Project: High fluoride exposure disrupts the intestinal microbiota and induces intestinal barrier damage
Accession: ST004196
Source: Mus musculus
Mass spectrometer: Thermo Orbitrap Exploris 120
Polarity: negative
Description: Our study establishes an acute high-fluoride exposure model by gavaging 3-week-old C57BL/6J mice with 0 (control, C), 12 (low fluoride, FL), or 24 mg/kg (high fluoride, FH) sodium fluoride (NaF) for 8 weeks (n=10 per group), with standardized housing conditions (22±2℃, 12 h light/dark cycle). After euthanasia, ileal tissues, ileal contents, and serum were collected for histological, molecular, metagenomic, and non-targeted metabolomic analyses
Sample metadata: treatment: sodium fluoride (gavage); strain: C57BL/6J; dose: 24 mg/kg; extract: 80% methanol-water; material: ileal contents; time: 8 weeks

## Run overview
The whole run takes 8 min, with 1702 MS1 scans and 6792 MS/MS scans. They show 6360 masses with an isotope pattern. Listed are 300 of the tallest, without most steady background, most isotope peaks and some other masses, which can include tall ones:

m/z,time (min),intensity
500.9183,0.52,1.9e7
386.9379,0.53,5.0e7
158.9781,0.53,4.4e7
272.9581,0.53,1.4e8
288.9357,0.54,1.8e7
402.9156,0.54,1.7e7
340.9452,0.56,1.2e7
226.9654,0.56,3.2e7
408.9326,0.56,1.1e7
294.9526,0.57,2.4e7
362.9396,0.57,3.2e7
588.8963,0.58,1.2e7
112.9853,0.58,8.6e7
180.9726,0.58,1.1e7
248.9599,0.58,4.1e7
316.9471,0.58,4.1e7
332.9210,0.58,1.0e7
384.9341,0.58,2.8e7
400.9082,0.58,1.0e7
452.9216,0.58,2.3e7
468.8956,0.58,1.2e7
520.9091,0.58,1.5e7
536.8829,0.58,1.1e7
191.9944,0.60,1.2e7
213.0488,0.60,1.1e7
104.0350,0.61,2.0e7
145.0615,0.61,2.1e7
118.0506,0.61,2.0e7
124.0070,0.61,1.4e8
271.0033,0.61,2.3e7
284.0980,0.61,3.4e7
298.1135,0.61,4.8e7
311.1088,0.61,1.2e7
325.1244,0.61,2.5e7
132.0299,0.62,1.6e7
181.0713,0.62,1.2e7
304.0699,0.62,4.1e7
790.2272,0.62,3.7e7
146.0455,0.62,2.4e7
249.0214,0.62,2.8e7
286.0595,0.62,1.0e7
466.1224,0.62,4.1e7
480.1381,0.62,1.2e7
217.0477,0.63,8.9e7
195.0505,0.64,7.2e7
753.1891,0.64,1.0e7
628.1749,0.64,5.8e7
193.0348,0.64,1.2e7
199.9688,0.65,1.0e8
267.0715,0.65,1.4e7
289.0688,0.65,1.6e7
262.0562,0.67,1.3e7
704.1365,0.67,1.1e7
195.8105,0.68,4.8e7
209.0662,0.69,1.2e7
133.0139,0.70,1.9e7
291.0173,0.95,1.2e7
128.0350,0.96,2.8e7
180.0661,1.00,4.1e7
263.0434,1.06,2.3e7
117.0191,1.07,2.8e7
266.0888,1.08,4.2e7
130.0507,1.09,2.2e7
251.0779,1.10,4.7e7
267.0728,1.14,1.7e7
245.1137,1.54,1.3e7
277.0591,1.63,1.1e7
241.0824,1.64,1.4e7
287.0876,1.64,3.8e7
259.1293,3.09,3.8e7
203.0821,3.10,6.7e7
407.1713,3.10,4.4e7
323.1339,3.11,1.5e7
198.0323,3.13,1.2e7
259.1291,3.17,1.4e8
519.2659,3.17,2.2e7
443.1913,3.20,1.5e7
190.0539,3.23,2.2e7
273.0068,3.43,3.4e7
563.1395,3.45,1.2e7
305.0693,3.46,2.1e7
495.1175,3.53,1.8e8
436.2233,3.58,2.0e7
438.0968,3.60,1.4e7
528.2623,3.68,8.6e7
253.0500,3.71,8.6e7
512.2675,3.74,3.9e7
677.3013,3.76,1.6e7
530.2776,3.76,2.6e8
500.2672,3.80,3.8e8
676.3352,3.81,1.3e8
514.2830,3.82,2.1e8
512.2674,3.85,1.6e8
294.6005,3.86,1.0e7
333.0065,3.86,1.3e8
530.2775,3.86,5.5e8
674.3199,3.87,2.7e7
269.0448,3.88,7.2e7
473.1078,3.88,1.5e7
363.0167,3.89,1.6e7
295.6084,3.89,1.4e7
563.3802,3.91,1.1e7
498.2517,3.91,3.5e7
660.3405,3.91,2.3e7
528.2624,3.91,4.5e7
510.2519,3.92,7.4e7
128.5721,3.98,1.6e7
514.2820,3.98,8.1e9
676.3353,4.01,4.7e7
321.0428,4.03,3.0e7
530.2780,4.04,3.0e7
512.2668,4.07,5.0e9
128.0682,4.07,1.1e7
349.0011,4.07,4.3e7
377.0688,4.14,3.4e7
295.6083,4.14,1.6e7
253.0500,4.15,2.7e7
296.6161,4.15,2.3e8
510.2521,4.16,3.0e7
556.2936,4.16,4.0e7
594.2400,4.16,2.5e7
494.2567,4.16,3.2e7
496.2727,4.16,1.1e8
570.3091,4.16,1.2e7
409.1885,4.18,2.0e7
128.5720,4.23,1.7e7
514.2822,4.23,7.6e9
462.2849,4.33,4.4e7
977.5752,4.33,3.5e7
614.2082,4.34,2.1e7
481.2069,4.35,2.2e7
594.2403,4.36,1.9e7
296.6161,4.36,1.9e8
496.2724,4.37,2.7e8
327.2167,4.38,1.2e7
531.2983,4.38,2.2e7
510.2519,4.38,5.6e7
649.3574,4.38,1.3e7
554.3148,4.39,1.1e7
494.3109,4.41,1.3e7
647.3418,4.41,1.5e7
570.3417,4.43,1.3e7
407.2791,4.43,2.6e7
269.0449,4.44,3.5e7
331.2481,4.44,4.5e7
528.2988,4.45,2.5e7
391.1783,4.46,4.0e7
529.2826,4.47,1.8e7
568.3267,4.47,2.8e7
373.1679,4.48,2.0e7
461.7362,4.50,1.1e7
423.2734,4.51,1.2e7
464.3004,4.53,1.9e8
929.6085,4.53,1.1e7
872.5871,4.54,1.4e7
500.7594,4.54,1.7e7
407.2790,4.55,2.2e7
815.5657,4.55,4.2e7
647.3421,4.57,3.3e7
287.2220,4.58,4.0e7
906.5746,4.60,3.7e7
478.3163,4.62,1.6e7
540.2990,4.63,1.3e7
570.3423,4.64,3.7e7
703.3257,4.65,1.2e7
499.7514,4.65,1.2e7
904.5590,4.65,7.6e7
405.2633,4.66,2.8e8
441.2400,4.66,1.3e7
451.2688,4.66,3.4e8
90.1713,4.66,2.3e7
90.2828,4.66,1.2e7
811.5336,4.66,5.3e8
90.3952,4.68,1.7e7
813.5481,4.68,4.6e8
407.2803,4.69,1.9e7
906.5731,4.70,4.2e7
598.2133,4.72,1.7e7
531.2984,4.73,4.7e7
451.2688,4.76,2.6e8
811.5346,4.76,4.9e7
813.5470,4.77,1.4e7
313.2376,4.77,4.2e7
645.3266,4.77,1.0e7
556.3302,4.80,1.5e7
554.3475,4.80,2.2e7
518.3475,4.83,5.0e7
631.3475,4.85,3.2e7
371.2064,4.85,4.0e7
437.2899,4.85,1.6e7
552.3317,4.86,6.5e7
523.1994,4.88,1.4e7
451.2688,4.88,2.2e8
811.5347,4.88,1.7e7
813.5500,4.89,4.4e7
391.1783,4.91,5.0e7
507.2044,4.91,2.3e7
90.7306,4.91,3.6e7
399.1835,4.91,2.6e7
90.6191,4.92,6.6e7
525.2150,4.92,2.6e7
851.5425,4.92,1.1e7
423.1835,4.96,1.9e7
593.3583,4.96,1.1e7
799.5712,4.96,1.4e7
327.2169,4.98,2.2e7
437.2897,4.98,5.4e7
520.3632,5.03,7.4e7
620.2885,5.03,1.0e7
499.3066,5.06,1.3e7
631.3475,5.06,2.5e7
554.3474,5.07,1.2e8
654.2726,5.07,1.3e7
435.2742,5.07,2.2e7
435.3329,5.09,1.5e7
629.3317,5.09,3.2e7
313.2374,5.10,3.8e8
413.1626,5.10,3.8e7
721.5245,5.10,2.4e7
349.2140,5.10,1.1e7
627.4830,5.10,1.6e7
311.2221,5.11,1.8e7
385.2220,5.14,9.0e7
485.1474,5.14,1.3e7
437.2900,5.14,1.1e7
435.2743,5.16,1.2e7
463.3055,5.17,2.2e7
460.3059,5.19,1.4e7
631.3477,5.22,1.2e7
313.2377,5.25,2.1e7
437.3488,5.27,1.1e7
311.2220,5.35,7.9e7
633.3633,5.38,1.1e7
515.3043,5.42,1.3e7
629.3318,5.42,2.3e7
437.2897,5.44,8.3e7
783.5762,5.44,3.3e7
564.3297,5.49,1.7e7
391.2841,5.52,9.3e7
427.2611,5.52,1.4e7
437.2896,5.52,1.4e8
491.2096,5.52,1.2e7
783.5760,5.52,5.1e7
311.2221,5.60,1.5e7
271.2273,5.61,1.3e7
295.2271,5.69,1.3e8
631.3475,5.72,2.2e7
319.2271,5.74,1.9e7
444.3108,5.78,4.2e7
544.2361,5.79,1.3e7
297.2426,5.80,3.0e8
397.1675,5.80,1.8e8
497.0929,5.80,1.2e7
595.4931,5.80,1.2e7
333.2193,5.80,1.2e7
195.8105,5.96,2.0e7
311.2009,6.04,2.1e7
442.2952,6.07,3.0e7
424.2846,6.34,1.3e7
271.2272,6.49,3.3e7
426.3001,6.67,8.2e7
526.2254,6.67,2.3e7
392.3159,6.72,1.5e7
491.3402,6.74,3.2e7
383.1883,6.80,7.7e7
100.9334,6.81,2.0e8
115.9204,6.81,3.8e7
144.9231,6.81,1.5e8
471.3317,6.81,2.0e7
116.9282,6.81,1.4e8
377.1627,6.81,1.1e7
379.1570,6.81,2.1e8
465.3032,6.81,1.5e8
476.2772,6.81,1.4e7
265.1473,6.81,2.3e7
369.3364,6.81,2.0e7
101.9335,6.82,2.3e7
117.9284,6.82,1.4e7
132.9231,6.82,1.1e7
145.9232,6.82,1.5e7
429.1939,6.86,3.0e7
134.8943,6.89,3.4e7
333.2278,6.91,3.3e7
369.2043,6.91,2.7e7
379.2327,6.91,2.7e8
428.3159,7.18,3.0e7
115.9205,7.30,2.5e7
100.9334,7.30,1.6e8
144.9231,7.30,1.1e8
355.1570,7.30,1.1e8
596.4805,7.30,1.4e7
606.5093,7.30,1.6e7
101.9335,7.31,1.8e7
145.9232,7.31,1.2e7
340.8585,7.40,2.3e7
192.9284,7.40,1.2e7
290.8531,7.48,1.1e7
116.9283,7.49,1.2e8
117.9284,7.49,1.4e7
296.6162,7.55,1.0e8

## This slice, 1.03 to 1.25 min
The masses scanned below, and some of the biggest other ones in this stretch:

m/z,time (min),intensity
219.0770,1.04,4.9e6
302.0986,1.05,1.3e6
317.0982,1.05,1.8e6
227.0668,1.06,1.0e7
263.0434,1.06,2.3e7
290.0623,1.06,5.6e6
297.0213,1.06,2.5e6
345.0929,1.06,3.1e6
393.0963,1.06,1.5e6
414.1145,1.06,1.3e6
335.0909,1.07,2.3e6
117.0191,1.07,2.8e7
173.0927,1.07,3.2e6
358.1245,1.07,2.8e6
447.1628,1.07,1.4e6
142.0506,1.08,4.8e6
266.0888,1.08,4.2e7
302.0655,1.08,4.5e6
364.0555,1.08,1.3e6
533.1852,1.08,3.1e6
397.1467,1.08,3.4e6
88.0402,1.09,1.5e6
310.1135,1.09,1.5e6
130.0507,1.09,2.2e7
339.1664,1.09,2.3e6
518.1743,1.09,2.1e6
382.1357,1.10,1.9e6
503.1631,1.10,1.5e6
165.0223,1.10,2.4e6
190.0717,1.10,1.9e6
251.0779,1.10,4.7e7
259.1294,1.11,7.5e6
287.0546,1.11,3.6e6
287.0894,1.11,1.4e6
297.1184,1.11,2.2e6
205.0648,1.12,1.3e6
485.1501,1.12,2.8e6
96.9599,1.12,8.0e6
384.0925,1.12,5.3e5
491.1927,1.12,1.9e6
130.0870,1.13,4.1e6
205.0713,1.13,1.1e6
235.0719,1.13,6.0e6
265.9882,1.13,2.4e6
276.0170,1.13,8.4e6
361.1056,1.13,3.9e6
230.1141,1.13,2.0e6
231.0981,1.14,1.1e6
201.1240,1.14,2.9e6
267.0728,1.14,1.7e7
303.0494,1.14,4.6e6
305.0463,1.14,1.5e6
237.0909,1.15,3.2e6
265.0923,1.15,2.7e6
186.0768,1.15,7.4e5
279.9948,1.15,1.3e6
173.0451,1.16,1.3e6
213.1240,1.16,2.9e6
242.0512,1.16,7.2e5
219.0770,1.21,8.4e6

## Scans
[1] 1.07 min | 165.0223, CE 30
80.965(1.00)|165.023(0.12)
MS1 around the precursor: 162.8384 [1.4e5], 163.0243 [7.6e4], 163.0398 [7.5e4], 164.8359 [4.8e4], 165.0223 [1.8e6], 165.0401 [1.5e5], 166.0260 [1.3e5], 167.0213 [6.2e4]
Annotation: C5H9O4S-; most likely C5H10O4S as [M-H]-. No structure assigned.
Assigned peaks: m/z 165.023 C5H9O4S- (precursor); m/z 80.965 HO3S- (C5H8O lost)

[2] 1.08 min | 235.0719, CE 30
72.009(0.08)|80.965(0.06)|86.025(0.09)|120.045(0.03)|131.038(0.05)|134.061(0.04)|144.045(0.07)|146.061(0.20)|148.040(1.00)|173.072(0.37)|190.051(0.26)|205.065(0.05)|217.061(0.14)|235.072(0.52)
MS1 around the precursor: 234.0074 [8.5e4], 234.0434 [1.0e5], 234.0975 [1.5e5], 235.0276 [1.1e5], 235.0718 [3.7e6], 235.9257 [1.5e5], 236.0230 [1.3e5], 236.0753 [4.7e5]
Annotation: Ion formula C11H11N2O4-; adduct and structure open.
Assigned peaks: m/z 235.072 C11H11N2O4- (precursor); m/z 217.061 C11H9N2O3- (H2O lost); m/z 190.051 C10H8NO3- (CH3NO lost); m/z 173.072 C10H9N2O- (CH2O3 lost); m/z 148.040 C8H6NO2- (C3H5NO2 lost); m/z 146.061 C9H8NO- (C2H3NO3 lost); m/z 144.045 C9H6NO- (C2H5NO3 lost); m/z 86.025 C3H4NO2-; m/z 72.009 C2H2NO2-

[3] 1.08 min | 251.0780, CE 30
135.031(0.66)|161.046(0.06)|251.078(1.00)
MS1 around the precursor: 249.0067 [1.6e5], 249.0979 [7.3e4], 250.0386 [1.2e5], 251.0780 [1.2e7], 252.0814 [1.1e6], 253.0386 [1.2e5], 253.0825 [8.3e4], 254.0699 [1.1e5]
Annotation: [M-H]- of C10H12N4O4, probably Deoxyinosine, O=c1[nH]cnc2c1ncn2C1CC(O)C(CO)O1.
Possible structures for C10H12N4O4 [M-H]- (probability): Deoxyinosine, O=c1[nH]cnc2c1ncn2C1CC(O)C(CO)O1 (75%); none of these (25%)
Assigned peaks: m/z 251.078 C10H11N4O4- (precursor); m/z 161.046 C7H5N4O- (C3H6O3 lost); m/z 135.031 C5H3N4O-

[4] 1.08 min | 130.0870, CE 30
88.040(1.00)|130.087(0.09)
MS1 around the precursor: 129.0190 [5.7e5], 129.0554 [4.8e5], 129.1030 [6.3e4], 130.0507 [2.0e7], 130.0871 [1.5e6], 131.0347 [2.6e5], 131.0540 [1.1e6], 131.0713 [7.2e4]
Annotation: Ion formula C6H12NO2-; adduct and structure open. May be an in-source fragment.
Assigned peaks: m/z 130.087 C6H12NO2- (precursor); m/z 88.040 C3H6NO2- (C3H6 lost)

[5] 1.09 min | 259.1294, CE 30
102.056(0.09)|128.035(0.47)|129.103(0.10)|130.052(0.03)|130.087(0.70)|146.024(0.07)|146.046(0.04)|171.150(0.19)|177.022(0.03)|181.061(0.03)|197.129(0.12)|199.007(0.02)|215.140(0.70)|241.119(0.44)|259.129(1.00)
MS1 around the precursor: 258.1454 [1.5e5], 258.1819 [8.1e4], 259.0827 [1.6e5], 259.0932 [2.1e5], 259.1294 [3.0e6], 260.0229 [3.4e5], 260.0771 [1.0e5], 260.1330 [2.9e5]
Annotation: Tentatively Leu-Glu, CC(C)CC(N)C(=O)NC(CCC(=O)O)C(=O)O or a related isomer (C11H20N2O5, [M-H]-).
Possible structures for C11H20N2O5 [M-H]- (probability): Leu-Glu, CC(C)CC(N)C(=O)NC(CCC(=O)O)C(=O)O (10%); Isoleucylglutamate, CCC(C)C(N)C(=O)NC(CCC(=O)O)C(=O)O (7%); none of these (83%)
Assigned peaks: m/z 259.129 C11H19N2O5- (precursor); m/z 241.119 C11H17N2O4- (H2O lost); m/z 215.140 C10H19N2O3- (CO2 lost); m/z 197.129 C10H17N2O2- (CH2O3 lost); m/z 171.150 C9H19N2O- (C2O4 lost); m/z 146.046 C5H8NO4-; m/z 130.087 C6H12NO2-; m/z 129.103 C6H13N2O-; m/z 128.035 C5H6NO3-; m/z 102.056 C4H8NO2-

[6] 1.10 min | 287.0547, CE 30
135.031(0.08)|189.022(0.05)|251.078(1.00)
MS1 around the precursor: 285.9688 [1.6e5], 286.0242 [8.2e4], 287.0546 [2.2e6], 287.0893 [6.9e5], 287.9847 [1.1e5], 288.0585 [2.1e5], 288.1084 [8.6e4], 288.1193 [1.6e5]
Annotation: Comes out with scan 3, and together they fit one molecule, C10H12N4O4, as [M-H]- there and [M+Cl]- here. [M+Cl]- of C10H12N4O4, probably Deoxyinosine, O=c1[nH]cnc2c1ncn2C1CC(O)C(CO)O1.
Possible structures for C10H12N4O4 [M+Cl]- (probability): Deoxyinosine, O=c1[nH]cnc2c1ncn2C1CC(O)C(CO)O1 (87%); 1-[4-hydroxy-5-(hydroxymethyl)oxolan-2-yl]-7H-purin-6-one, O=c1c2[nH]cnc2ncn1C1CC(O)C(CO)O1 (4%); none of these (9%)
Assigned peaks: m/z 251.078 C10H11N4O4- (HCl lost); m/z 135.031 C5H3N4O-

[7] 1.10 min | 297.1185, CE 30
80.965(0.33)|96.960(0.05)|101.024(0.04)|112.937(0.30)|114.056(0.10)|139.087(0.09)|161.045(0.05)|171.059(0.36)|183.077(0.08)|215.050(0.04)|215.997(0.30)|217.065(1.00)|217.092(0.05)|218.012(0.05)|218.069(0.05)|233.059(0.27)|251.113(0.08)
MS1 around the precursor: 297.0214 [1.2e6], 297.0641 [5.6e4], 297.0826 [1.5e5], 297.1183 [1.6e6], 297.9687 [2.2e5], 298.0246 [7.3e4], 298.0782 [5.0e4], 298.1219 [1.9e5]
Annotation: Ion formula probably C11H21O9-. Much of the strong signal is not assigned to this ion.

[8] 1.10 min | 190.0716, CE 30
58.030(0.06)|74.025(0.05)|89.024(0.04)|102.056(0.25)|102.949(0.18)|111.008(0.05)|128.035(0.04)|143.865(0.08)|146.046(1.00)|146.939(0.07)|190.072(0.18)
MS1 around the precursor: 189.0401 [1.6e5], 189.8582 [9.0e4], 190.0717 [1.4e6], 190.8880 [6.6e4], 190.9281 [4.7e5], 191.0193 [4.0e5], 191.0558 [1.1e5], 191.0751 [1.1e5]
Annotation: Ion formula C7H12NO5-; adduct and structure open. Likely class: Carboxylic acids and derivatives.
Assigned peaks: m/z 190.072 C7H12NO5- (precursor); m/z 146.046 C5H8NO4- (C2H4O lost); m/z 128.035 C5H6NO3- (C2H6O2 lost); m/z 111.008 C5H3O3-; m/z 102.056 C4H8NO2- (C3H4O3 lost); m/z 74.025 C2H4NO2-; m/z 58.030 C2H4NO-

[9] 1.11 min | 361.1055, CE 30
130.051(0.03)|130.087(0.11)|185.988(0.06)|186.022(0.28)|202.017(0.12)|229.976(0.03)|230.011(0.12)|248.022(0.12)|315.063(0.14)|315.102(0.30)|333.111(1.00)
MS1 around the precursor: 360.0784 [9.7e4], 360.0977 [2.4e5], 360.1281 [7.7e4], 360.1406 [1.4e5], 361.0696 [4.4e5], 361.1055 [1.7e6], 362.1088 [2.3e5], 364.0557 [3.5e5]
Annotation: Neutral losses: CO to 333.111, C2H6O to 315.063. By mass alone: 130.087 C6H12NO2-.

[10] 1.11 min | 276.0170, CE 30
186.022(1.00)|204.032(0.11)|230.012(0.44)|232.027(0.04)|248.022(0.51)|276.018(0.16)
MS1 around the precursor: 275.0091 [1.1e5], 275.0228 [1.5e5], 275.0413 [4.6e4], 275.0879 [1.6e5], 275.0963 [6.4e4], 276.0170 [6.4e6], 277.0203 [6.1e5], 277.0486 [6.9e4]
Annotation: Ion formula probably C9H10NO7S-.
Assigned peaks: m/z 276.018 C9H10NO7S- (precursor); m/z 248.022 C8H10NO6S- (CO lost); m/z 230.012 C8H8NO5S- (CH2O2 lost); m/z 204.032 C7H10NO4S- (C2O3 lost); m/z 186.022 C7H8NO3S- (C2H2O4 lost)

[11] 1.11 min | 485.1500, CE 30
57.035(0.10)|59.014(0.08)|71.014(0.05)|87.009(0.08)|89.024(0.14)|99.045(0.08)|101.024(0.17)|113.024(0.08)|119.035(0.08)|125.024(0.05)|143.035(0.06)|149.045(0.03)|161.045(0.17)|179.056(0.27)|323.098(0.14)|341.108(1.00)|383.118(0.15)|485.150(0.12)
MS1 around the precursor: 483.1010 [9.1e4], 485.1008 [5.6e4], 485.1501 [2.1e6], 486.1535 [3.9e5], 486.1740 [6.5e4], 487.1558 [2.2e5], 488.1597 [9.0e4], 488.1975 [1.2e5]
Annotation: Ion formula C18H29O15-; adduct and structure open.
Assigned peaks: m/z 485.150 C18H29O15- (precursor); m/z 383.118 C14H23O12-; m/z 341.108 C12H21O11-; m/z 323.098 C12H19O10-; m/z 179.056 C6H11O6-; m/z 161.045 C6H9O5-; m/z 143.035 C6H7O4-; m/z 125.024 C6H5O3-; m/z 119.035 C4H7O4-; m/z 113.024 C5H5O3-; m/z 101.024 C4H5O3-; m/z 99.045 C5H7O2-; m/z 89.024 C3H5O3-; m/z 87.009 C3H3O3-; m/z 71.014 C3H3O2-; m/z 59.014 C2H3O2-; m/z 57.035 C3H5O-

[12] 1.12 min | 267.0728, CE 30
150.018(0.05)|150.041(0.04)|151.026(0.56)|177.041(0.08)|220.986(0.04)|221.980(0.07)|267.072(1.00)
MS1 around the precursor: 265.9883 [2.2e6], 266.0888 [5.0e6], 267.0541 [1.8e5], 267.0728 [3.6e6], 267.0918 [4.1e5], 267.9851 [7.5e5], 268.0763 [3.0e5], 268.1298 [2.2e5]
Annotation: C10H11N4O5-; most likely C10H12N4O5 as [M-H]-. No structure assigned.
Possible structures for C10H12N4O5 [M-H]- (probability): O=c1[nH]c(=O)c2ncn(C3CC(O)C(CO)O3)c2[nH]1 (14%); xanthosine, O=c1nc(O)c2c(ncn2C2CC(O)C(CO)O2)[nH]1 (11%); O=c1[nH]c2ncn(C3CC(O)C(CO)O3)c(=O)c2[nH]1 (4%); none of these (71%)
Assigned peaks: m/z 267.072 C10H11N4O5- (precursor); m/z 177.041 C7H5N4O2- (C3H6O3 lost); m/z 151.026 C5H3N4O2-

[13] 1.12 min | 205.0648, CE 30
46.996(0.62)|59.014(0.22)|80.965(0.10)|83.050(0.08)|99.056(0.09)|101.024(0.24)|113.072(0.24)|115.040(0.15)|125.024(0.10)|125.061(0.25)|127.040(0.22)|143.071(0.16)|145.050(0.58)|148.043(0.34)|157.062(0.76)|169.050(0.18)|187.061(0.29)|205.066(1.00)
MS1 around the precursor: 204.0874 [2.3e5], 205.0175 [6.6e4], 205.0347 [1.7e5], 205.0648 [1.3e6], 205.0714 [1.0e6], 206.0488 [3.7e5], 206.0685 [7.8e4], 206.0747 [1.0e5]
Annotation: Neutral losses: CH4S to 157.062. By mass alone: 157.062 C6H9N2O3-, 143.071 C7H11O3-, 127.040 C6H7O3-, 125.061 C7H9O2-, 115.040 C5H7O3-, 113.072 C5H9N2O-, 101.024 C4H5O3-, 99.056 C4H7N2O-, 83.050 C5H7O-, 59.014 C2H3O2-.

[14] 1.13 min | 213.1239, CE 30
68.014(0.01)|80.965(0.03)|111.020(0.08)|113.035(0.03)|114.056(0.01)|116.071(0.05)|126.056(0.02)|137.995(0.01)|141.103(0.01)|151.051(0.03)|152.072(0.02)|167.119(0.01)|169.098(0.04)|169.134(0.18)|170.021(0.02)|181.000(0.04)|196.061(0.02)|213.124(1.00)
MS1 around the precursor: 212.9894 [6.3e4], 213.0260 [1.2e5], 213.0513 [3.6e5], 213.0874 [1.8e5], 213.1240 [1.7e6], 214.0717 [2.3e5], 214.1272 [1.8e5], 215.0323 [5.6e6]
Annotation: Ion formula C10H17N2O3-; adduct and structure open. Likely class: Carboxylic acids and derivatives.
Assigned peaks: m/z 213.124 C10H17N2O3- (precursor); m/z 169.134 C9H17N2O- (CO2 lost); m/z 169.098 C8H13N2O2- (C2H4O lost); m/z 167.119 C9H15N2O- (CH2O2 lost); m/z 152.072 C8H10NO2- (C2H7NO lost); m/z 151.051 C7H7N2O2-; m/z 141.103 C7H13N2O- (C3H4O2 lost); m/z 126.056 C6H8NO2- (C4H9NO lost); m/z 116.071 C5H10NO2- (C5H7NO lost); m/z 114.056 C5H8NO2- (C5H9NO lost); m/z 113.035 C4H5N2O2-; m/z 111.020 C4H3N2O2-; m/z 68.014 C3H2NO-

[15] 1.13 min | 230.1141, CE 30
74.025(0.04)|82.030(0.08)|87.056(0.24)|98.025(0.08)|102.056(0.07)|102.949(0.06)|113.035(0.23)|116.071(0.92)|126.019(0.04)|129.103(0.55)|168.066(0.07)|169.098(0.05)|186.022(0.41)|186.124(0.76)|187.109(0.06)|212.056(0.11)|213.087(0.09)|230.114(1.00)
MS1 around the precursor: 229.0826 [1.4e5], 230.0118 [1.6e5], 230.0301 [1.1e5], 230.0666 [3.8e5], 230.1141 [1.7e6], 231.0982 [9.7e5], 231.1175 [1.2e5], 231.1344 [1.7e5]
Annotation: Tentatively Gly-Gly-Val, CC(C)C(NC(=O)CNC(=O)CN)C(=O)O or a related isomer (C9H17N3O4, [M-H]-).
Assigned peaks: m/z 230.114 C9H16N3O4- (precursor); m/z 213.087 C9H13N2O4- (NH3 lost); m/z 187.109 C8H15N2O3- (HNCO lost); m/z 186.124 C8H16N3O2- (CO2 lost); m/z 169.098 C8H13N2O2- (CH3NO2 lost); m/z 168.066 C8H10NO3- (CH6N2O lost); m/z 129.103 C6H13N2O-; m/z 126.019 C5H4NO3-; m/z 116.071 C5H10NO2-; m/z 113.035 C4H5N2O2-; m/z 102.056 C4H8NO2-; m/z 98.025 C4H4NO2-; m/z 87.056 C3H7N2O-; m/z 82.030 C4H4NO-; m/z 74.025 C2H4NO2-

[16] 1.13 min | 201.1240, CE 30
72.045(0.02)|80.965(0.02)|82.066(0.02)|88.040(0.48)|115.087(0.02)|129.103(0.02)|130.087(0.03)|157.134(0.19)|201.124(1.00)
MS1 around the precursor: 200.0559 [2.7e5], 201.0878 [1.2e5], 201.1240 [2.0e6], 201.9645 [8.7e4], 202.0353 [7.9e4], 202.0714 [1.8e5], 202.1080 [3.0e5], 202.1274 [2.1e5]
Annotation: Ion formula C9H17N2O3-; adduct and structure open.
Assigned peaks: m/z 201.124 C9H17N2O3- (precursor); m/z 157.134 C8H17N2O- (CO2 lost); m/z 130.087 C6H12NO2- (C3H5NO lost); m/z 129.103 C6H13N2O- (C3H4O2 lost); m/z 88.040 C3H6NO2-; m/z 82.066 C5H8N-; m/z 72.045 C3H6NO-

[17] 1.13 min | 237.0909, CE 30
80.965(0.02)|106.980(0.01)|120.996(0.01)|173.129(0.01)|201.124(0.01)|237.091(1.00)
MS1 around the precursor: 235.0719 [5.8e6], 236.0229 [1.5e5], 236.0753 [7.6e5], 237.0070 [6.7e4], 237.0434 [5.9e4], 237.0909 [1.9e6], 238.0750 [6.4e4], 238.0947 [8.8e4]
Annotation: C8H17N2O4S-; most likely C8H18N2O4S as [M-H]-. No structure assigned.
Possible structures for C8H18N2O4S [M-H]- (probability): Valiltramiprosate, CC(C)C(N)C(=O)NCCCS(=O)(=O)O (34%); none of these (66%)
Assigned peaks: m/z 237.091 C8H17N2O4S- (precursor); m/z 173.129 C8H17N2O2- (O2S lost); m/z 120.996 C3H5O3S-; m/z 106.980 C2H3O3S-; m/z 80.965 HO3S-

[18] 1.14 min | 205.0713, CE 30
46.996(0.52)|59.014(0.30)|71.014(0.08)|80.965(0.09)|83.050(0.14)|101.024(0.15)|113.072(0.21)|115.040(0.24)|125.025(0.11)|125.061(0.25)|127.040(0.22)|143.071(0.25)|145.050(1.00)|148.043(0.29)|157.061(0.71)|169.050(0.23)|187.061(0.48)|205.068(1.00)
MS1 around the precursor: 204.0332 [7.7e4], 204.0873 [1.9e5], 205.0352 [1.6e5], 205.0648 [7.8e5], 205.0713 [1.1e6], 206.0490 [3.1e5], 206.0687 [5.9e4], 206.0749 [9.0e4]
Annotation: Neutral losses: H2O to 187.061, 2 H2O to 169.050, C2H4O2 to 145.050, C6H10O4 to 59.014. By mass alone: 157.061 C6H9N2O3-, 145.050 C6H9O4-, 143.071 C7H11O3-, 127.040 C6H7O3-, 125.061 C7H9O2-, 115.040 C5H7O3-, 113.072 C5H9N2O-, 101.024 C4H5O3-, 83.050 C5H7O-, 71.014 C3H3O2-, 59.014 C2H3O2-.

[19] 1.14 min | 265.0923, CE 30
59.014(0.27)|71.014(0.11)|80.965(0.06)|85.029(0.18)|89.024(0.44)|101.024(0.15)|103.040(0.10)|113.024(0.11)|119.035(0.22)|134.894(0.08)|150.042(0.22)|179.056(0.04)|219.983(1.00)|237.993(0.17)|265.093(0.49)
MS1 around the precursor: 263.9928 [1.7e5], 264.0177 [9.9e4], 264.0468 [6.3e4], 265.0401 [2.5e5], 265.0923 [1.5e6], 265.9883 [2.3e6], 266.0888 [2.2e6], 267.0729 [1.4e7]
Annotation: C10H17O8-; most likely C10H18O8 as [M-H]-. No structure assigned.
Assigned peaks: m/z 265.093 C10H17O8- (precursor); m/z 119.035 C4H7O4-; m/z 113.024 C5H5O3-; m/z 103.040 C4H7O3-; m/z 101.024 C4H5O3-; m/z 89.024 C3H5O3-; m/z 85.029 C4H5O2-; m/z 71.014 C3H3O2-; m/z 59.014 C2H3O2-

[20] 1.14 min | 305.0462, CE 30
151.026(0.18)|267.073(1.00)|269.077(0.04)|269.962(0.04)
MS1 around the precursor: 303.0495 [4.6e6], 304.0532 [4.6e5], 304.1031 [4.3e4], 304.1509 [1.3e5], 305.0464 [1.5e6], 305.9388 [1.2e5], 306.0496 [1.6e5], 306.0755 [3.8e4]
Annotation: C10H12ClN4O5-; most likely C10H12N4O5 as [M+Cl]-. No structure assigned. The selected precursor is its M+2 isotope peak.

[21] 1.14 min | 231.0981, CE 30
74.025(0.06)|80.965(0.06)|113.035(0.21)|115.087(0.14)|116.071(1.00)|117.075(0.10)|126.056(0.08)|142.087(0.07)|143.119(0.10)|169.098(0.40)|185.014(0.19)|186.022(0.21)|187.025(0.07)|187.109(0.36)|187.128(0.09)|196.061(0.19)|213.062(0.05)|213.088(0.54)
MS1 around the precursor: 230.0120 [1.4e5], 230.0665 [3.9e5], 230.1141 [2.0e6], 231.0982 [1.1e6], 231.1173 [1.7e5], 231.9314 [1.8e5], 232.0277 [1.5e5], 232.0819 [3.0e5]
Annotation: Tentatively Aspartyl-Valine, CC(C)C(NC(=O)C(N)CC(=O)O)C(=O)O or a related isomer (C9H16N2O5, [M-H]-).
Possible structures for C9H16N2O5 [M-H]- (probability): Aspartyl-Valine, CC(C)C(NC(=O)C(N)CC(=O)O)C(=O)O (18%); none of these (82%)
Assigned peaks: m/z 213.088 C9H13N2O4- (H2O lost); m/z 196.061 C9H10NO4- (H2O + NH3 lost); m/z 187.109 C8H15N2O3- (CO2 lost); m/z 169.098 C8H13N2O2- (CH2O3 lost); m/z 143.119 C7H15N2O- (C2O4 lost); m/z 142.087 C7H12NO2- (C2H3NO3 lost); m/z 126.056 C6H8NO2-; m/z 116.071 C5H10NO2-; m/z 115.087 C5H11N2O-; m/z 113.035 C4H5N2O2-; m/z 74.025 C2H4NO2-

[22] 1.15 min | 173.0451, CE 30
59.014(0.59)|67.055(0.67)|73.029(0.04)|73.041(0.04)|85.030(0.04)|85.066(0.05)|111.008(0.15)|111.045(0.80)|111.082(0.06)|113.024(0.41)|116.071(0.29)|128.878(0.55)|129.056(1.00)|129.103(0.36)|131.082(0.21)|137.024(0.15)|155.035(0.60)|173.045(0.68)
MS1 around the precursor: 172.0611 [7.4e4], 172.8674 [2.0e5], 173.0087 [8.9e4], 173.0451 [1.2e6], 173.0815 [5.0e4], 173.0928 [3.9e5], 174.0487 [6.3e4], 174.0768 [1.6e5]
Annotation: Ion formula C7H9O5-; adduct and structure open.
Assigned peaks: m/z 173.045 C7H9O5- (precursor); m/z 155.035 C7H7O4- (H2O lost); m/z 137.024 C7H5O3- (2 H2O lost); m/z 129.056 C6H9O3- (CO2 lost); m/z 113.024 C5H5O3- (C2H4O2 lost); m/z 111.045 C6H7O2- (CH2O3 lost); m/z 111.008 C5H3O3- (C2H6O2 lost); m/z 85.066 C5H9O- (C2O4 lost); m/z 85.030 C4H5O2- (C3H4O3 lost); m/z 73.029 C3H5O2-; m/z 67.055 C5H7-; m/z 59.014 C2H3O2-

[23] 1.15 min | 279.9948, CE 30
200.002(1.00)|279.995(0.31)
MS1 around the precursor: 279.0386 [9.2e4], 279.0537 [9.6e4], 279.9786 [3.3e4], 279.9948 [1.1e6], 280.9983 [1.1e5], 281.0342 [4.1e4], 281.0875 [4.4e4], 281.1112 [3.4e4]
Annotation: C8H10NO6S2-; most likely C8H11NO6S2 as [M-H]-. No structure assigned.
Assigned peaks: m/z 279.995 C8H10NO6S2- (precursor); m/z 200.002 C7H6NO4S- (CH4O2S lost)

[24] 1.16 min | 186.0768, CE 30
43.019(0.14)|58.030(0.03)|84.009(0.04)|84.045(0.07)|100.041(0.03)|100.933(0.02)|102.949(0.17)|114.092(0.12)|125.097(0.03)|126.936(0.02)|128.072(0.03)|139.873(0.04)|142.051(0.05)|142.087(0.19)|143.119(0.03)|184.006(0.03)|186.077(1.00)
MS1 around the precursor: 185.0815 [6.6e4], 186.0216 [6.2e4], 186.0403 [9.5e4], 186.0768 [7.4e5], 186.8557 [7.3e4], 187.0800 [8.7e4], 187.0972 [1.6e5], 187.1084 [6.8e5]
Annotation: C8H12NO4-; most likely C8H13NO4 as [M-H]-. No structure assigned.
Assigned peaks: m/z 186.077 C8H12NO4- (precursor); m/z 142.087 C7H12NO2- (CO2 lost); m/z 142.051 C6H8NO3- (C2H4O lost); m/z 128.072 C6H10NO2- (C2H2O2 lost); m/z 114.092 C6H12NO- (C2O3 lost); m/z 100.041 C4H6NO2- (C4H6O2 lost); m/z 84.045 C4H6NO-; m/z 84.009 C3H2NO2-; m/z 58.030 C2H4NO-; m/z 43.019 C2H3O-

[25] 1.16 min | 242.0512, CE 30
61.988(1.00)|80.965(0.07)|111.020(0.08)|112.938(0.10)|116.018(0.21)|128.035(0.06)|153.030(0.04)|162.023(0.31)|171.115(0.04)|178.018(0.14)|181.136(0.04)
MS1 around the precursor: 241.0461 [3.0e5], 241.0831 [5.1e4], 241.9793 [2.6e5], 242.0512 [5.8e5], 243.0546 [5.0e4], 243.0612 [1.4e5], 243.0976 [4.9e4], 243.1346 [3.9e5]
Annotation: Neutral losses: C6H12O6 to 61.988. By mass alone: 128.035 C5H6NO3-, 111.020 C4H3N2O2-.

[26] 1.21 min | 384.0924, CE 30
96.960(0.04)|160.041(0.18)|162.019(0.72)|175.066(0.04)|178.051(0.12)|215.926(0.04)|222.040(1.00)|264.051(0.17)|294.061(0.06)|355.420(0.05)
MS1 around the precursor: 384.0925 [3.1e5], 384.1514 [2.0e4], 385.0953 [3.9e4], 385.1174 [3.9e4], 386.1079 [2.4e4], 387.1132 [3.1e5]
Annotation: C16H18NO10-; most likely C16H19NO10 as [M-H]-. No structure assigned.
Possible structures for C16H19NO10 [M-H]- (probability): Zeanoside C, O=C(O)CC1(O)C(=O)Nc2c(OC3OC(CO)C(O)C(O)C3O)cccc21 (24%); O=C(O)CC1(O)C(=O)Nc2ccc(OC3OC(CO)C(O)C(O)C3O)cc21 (9%); none of these (67%)
Assigned peaks: m/z 294.061 C13H12NO7- (C3H6O3 lost); m/z 264.051 C12H10NO6-; m/z 222.040 C10H8NO5-; m/z 178.051 C9H8NO3-; m/z 160.041 C9H6NO2-

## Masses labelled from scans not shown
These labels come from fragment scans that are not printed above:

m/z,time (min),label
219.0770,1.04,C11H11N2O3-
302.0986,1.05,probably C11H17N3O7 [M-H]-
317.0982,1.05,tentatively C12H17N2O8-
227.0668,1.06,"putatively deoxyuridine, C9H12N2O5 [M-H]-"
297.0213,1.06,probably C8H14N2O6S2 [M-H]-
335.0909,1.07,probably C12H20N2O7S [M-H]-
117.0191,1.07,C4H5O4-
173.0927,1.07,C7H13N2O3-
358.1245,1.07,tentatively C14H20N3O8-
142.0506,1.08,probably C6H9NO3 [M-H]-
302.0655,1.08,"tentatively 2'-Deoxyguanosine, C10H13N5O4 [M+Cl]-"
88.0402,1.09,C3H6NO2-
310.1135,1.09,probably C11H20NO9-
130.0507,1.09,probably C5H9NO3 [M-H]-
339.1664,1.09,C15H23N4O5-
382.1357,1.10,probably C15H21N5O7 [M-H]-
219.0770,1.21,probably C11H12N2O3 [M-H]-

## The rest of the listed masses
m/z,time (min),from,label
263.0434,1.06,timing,probably [M+Cl]- of the molecule that gives 227.0668 (putatively deoxyuridine)
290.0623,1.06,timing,probably [M+NO3]- of the molecule that gives 227.0668 (putatively deoxyuridine)
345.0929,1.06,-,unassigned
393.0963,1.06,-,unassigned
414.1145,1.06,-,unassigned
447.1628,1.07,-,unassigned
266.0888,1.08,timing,probably [M-H]- of the molecule that gives 302.0655 (tentatively 2'-Deoxyguanosine)
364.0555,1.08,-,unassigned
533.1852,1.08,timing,probably [2M-H]- of the molecule that gives 302.0655 (tentatively 2'-Deoxyguanosine)
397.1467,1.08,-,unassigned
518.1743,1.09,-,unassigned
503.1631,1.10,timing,probably [2M-H]- of the molecule that gives 251.0779 (likely Deoxyinosine)
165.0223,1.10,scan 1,probably C5H10O4S [M-H]-
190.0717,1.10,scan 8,C7H12NO5-
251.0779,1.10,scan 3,"likely Deoxyinosine, C10H12N4O4 [M-H]-"
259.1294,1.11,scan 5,"tentatively Leu-Glu or an isomer, C11H20N2O5 [M-H]-"
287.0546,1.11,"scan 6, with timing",probably [M+Cl]- of the molecule that gives 251.0779 (likely Deoxyinosine)
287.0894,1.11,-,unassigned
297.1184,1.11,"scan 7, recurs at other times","tentatively C11H21O9- (the spectrum may be mixed) (perhaps background, or a peak's tail)"
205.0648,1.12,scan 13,unassigned
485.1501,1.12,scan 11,C18H29O15-
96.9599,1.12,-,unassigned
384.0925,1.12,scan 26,probably C16H19NO10 [M-H]-
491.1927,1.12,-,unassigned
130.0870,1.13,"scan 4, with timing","C6H12NO2-, probably an in-source fragment of the molecule that gives 259.1294 (tentatively Leu-Glu or an isomer)"
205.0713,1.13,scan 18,unassigned
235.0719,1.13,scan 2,C11H11N2O4-
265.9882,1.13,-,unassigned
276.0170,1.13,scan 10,tentatively C9H10NO7S-
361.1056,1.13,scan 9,unassigned
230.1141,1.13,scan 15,"tentatively Gly-Gly-Val or an isomer, C9H17N3O4 [M-H]-"
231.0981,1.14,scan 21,"tentatively Aspartyl-Valine or an isomer, C9H16N2O5 [M-H]-"
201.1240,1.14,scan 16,C9H17N2O3-
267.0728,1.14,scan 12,probably C10H12N4O5 [M-H]-
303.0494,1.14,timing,probably [M+Cl]- of the molecule that gives 267.0728 (C10H12N4O5)
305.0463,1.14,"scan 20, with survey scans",probably an isotope peak of 303.0494
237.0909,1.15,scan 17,probably C8H18N2O4S [M-H]-
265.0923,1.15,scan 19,probably C10H18O8 [M-H]-
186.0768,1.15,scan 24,probably C8H13NO4 [M-H]-
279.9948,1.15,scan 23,probably C8H11NO6S2 [M-H]-
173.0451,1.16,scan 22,C7H9O5-
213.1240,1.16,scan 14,C10H17N2O3-
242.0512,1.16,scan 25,unassigned

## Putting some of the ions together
- At 1.06 min, 3 masses probably come from one molecule, putatively deoxyuridine (C9H12N2O5): 227.0668 [M-H]-, 263.0434 [M+Cl]- and 290.0623 [M+NO3]-.
- At 1.08 min, 3 masses probably come from one molecule, tentatively 2'-Deoxyguanosine (C10H13N5O4): 302.0655 [M+Cl]-, 266.0888 [M-H]- and 533.1852 [2M-H]-.
- At 1.10 min, 3 masses probably come from one molecule, likely Deoxyinosine (C10H12N4O4): 251.0779 [M-H]-, 287.0546 [M+Cl]- and 503.1631 [2M-H]-.
- At 1.11 min, 2 masses probably come from one molecule, tentatively Leu-Glu or an isomer (C11H20N2O5): 259.1294 [M-H]- and 130.0870 fragment.
- At 1.14 min, 2 masses probably come from one molecule, C10H12N4O5: 267.0728 [M-H]- and 303.0494 [M+Cl]-.